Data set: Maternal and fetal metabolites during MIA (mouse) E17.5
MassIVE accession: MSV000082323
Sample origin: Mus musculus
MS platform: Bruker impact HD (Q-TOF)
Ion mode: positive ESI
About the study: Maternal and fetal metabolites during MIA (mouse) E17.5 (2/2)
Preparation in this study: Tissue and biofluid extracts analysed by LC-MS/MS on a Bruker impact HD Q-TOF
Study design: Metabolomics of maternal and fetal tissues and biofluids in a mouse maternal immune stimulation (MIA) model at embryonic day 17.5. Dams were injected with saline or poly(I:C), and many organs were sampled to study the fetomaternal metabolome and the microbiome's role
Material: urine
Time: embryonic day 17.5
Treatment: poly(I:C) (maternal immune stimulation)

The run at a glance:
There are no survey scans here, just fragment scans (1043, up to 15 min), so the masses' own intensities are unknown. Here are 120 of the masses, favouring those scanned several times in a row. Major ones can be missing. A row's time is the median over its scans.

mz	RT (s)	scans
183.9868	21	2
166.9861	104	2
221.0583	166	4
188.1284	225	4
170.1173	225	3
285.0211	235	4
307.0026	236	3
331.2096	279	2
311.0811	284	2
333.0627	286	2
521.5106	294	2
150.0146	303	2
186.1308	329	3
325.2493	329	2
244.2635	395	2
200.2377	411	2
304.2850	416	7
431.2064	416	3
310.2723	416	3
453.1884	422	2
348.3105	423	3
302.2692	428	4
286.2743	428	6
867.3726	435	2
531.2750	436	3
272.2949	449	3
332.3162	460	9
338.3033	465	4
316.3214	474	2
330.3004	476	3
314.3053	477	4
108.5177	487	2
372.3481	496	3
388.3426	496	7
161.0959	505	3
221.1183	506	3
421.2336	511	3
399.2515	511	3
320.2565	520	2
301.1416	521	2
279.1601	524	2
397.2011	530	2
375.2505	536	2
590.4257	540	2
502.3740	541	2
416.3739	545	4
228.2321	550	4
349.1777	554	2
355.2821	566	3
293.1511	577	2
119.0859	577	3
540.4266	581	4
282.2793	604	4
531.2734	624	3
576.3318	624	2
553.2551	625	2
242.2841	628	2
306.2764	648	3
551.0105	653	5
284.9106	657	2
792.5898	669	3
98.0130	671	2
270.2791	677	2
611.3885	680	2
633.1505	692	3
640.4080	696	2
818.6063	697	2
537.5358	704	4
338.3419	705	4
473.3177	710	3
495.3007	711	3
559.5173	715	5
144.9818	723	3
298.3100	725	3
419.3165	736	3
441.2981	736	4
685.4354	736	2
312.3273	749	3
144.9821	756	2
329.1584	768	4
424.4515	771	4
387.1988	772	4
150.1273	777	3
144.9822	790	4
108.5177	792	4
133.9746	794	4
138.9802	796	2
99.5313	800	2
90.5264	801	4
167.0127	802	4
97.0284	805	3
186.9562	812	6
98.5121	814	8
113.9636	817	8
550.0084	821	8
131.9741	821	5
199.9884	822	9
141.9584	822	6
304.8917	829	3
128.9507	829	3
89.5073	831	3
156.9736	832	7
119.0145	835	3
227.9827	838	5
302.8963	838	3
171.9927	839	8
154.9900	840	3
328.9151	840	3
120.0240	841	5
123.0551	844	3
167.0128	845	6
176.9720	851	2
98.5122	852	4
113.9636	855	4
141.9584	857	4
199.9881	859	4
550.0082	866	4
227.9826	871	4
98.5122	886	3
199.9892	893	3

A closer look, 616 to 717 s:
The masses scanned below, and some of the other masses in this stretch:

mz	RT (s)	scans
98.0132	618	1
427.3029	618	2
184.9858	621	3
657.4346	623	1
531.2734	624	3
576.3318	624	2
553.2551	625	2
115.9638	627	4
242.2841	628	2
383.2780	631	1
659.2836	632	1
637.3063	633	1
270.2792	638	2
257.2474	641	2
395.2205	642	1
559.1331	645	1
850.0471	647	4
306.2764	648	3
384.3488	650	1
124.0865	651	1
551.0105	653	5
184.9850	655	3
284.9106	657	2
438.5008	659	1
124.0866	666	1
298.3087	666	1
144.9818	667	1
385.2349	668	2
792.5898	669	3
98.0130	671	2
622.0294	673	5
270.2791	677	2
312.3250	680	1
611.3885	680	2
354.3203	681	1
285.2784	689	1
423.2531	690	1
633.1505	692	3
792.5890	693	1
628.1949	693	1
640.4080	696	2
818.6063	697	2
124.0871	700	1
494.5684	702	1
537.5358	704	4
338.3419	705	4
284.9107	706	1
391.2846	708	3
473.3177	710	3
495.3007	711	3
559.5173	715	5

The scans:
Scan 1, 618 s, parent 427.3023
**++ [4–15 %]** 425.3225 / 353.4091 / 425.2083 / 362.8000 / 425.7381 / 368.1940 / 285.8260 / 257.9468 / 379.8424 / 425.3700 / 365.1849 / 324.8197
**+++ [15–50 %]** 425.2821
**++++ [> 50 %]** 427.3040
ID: Best ion formula, uncertain: C22H44NaO6+. Another ion of the same compound would help confirm this.

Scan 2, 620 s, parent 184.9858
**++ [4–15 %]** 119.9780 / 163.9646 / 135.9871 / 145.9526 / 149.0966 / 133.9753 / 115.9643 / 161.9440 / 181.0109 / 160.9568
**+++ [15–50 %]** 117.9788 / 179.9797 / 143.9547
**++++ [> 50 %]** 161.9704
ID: Likely inorganic or metal-containing ion.

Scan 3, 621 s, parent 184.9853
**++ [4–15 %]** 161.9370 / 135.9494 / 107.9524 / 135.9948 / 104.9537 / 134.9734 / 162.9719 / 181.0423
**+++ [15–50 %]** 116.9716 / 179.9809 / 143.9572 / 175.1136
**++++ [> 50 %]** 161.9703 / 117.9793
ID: Likely inorganic or metal-containing ion.

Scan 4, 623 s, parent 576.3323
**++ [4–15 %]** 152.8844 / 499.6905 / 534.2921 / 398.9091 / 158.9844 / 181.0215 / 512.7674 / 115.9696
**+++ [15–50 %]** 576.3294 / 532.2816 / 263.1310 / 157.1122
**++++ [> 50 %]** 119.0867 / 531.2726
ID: Mass differences fit C2H7N to 531.2726. Candidate ion formulas, none certain: C26H52NNaO9P+ 0.12; C28H51NO9P+ 0.08.

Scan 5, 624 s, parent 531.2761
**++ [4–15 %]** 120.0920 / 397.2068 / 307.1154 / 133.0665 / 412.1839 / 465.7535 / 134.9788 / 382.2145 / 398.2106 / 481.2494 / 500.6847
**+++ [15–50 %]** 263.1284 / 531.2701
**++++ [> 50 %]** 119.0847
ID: Best ion formula, uncertain: C34H35N4O2+. Another ion of the same compound would help confirm this.
Fragment ions: 531.2701 = C34H35N4O2+ (precursor); 412.1839 = C29H22N3+ loss of C5H13NO2; 398.2106 = C27H28NO2+ loss of C7H7N3; 382.2145 = C27H28NO+ loss of C7H7N3O; 263.1284 = C16H15N4+; 119.0847 = C9H11+

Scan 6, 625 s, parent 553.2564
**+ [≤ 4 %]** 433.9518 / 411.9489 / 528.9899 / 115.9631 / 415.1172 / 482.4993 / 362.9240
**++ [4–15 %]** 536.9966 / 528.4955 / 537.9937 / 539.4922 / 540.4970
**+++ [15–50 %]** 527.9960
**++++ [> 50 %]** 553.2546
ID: Best ion formula, uncertain: C34H34N4NaO2+. Another ion of the same compound would help confirm this.

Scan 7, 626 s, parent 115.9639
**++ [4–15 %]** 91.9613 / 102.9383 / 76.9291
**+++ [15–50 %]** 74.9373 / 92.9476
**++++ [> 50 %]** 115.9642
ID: Likely inorganic or metal-containing ion. A better scan would help confirm this.

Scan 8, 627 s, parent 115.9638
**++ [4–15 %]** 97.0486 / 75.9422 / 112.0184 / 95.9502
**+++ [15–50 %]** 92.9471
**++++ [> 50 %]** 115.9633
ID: Likely inorganic or metal-containing ion. A better scan would help confirm this.

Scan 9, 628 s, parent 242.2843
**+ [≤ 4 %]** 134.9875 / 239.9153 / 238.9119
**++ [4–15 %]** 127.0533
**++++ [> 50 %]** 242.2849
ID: Ion formula C16H36N+; adduct and structure open.

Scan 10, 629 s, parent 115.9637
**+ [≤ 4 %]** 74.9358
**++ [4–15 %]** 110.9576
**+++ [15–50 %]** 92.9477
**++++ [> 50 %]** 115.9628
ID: Likely inorganic or metal-containing ion.

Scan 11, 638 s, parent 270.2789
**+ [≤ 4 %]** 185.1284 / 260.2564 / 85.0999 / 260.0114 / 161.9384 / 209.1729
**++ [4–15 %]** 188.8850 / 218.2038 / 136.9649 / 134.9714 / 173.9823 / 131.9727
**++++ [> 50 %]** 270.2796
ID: Best ion formula, uncertain: C17H36NO+. A better scan would help confirm this.

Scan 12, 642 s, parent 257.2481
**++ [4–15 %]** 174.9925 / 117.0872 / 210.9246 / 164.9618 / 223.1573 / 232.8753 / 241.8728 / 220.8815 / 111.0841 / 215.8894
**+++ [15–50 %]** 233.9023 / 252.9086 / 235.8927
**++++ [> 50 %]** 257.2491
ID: Ion formula C16H33O2+; adduct and structure open. A better scan would help confirm this. Some main peaks are unassigned, so the spectrum may be mixed.

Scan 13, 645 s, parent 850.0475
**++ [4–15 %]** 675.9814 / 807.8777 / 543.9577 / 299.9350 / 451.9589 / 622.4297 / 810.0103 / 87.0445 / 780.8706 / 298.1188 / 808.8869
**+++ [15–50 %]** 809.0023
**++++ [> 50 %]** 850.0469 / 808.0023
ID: Mass differences fit C3H6 to 808.0023.

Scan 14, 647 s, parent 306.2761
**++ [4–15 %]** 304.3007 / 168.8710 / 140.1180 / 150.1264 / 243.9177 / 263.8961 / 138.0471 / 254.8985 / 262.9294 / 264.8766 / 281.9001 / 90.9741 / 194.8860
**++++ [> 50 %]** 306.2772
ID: Best ion formula, uncertain: C18H37NNaO+. Another ion of the same compound would help confirm this.

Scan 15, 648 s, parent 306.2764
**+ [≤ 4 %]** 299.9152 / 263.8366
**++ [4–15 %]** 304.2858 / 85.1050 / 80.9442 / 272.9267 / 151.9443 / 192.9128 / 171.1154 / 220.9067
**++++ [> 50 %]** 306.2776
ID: Best ion formula, uncertain: C18H37NNaO+. Another ion of the same compound would help confirm this.

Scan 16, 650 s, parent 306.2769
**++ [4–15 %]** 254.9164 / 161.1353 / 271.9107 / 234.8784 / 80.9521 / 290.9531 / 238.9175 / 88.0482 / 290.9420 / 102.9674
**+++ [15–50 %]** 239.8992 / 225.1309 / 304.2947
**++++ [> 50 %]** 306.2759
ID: Ion formula C18H37NNaO+; adduct and structure open. Another ion of the same compound would help confirm this. Some main peaks are unassigned, so the spectrum may be mixed.

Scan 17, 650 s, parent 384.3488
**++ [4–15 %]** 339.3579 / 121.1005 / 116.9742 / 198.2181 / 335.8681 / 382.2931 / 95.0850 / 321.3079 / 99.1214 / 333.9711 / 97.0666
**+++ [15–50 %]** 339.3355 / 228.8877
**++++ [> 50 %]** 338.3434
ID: Best ion formula, uncertain: C23H46NO3+.

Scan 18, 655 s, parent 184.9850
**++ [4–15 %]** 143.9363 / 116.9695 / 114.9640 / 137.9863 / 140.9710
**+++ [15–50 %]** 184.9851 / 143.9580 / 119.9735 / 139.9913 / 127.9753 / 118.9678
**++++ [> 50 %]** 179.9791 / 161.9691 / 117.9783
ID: Likely inorganic or metal-containing ion.

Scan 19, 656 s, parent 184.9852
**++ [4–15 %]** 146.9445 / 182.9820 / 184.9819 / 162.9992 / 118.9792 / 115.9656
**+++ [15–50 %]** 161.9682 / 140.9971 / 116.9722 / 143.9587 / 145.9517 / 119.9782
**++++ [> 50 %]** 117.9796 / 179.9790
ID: Likely inorganic or metal-containing ion.

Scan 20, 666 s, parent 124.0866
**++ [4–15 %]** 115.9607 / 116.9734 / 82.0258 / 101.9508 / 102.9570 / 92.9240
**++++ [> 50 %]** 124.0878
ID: Best ion formula, uncertain: C6H10N3+. A better scan would help confirm this.

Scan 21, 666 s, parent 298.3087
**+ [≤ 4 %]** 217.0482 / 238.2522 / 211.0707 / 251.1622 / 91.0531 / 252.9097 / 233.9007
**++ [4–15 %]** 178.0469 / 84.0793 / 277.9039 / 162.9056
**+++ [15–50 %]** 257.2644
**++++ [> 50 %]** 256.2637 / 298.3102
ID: Best ion formula, uncertain: C19H40NO+. A better scan would help confirm this.
Ranked candidates for C19H39NO [M+H]+: 42% Tridemorph, CCCCCCCCCCCCCN1CC(C)OC(C)C1; 58% not listed
Fragment ions: 298.3102 = C19H40NO+ (precursor); 256.2637 = C16H34NO+ loss of C3H6

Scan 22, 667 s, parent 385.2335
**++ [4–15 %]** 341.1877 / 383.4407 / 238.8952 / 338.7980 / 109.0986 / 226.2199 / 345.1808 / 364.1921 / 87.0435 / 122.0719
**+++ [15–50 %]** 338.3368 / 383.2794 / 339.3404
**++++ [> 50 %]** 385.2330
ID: Not annotated.

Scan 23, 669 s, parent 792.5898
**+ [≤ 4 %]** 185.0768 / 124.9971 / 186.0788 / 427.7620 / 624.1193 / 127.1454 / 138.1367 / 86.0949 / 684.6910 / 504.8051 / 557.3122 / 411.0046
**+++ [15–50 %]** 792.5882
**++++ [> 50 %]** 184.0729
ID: [M+H]+ of PC O-38:6, C46H82NO7P (rule-based lipid annotation). Only the total of carbons and double bonds is known.
Fragment ions: 792.5882 = C46H83NO7P+ (precursor); 184.0729 = C5H15NO4P+

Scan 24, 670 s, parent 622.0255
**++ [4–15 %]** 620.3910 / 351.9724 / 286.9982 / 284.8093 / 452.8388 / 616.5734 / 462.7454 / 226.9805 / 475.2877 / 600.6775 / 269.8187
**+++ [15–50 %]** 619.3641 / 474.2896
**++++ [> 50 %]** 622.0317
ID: Unassigned.

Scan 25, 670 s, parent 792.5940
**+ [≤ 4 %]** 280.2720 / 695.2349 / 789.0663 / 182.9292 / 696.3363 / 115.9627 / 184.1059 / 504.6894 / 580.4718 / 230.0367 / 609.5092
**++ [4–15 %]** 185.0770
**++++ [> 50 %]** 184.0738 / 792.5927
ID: [M+H]+ of PC O-38:6, C46H82NO7P (rule-based lipid annotation).
Fragment ions: 792.5927 = C46H83NO7P+ (precursor); 184.0738 = C5H15NO4P+

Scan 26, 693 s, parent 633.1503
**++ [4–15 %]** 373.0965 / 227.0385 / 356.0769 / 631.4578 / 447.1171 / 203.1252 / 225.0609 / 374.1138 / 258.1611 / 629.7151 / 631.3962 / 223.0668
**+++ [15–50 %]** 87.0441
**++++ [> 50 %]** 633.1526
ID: No confident match or formula.

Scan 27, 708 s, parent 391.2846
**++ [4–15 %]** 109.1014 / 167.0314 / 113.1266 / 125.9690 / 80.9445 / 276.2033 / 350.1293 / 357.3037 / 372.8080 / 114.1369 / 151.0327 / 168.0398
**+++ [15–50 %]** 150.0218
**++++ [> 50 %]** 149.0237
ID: C24H39O4+; most likely C24H38O4 as [M+H]+. No structure assigned.
Fragment ions: 149.0237 = C8H5O3+; 109.1014 = C8H13+

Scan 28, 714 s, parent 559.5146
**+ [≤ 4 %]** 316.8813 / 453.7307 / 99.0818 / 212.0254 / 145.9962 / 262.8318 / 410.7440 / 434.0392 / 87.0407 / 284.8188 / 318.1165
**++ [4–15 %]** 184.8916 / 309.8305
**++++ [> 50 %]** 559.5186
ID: Best ion formula, uncertain: C34H68N2NaO2+. Another ion of the same compound would help confirm this.

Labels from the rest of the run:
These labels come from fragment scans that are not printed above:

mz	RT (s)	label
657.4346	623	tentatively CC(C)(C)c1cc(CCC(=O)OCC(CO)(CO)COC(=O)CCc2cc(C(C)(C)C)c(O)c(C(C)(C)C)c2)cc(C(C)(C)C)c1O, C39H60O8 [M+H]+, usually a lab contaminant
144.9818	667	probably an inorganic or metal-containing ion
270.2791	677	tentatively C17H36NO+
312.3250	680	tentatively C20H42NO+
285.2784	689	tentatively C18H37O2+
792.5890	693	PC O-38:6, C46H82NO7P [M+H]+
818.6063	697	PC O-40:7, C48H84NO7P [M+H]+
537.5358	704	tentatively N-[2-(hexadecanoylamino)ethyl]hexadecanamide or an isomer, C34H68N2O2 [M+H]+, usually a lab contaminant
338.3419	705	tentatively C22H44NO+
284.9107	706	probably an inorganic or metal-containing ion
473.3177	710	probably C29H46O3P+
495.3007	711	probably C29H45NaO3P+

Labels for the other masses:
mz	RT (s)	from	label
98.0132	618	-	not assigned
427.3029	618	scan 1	tentatively C22H44NaO6+
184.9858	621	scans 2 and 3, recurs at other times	probably an inorganic or metal-containing ion (perhaps background, or a peak's tail)
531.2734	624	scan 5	tentatively C34H35N4O2+
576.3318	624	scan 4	not assigned
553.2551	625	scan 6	tentatively C34H34N4NaO2+
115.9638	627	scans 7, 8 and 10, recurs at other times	probably an inorganic or metal-containing ion (perhaps background, or a peak's tail)
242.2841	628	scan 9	probably C16H36N+
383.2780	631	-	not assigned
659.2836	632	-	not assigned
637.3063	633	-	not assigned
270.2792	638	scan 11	tentatively C17H36NO+
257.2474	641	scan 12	probably C16H33O2+ (the spectrum may be mixed)
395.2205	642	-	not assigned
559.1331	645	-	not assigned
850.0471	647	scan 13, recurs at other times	not assigned (perhaps background, or a peak's tail)
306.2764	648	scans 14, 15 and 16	tentatively C18H37NNaO+
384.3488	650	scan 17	tentatively C23H46NO3+
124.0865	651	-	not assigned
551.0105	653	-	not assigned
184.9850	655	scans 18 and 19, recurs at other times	probably an inorganic or metal-containing ion (perhaps background, or a peak's tail)
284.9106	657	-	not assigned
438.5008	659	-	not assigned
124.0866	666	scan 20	tentatively C6H10N3+
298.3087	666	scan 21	tentatively C19H40NO+
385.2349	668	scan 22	not assigned
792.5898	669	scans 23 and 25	PC O-38:6, C46H82NO7P [M+H]+
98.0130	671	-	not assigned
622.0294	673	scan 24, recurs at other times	not assigned (perhaps background, or a peak's tail)
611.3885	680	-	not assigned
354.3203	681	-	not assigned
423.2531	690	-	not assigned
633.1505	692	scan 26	not assigned
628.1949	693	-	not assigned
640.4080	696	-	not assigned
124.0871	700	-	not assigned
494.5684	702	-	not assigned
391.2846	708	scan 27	probably C24H38O4 [M+H]+
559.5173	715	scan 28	tentatively C34H68N2NaO2+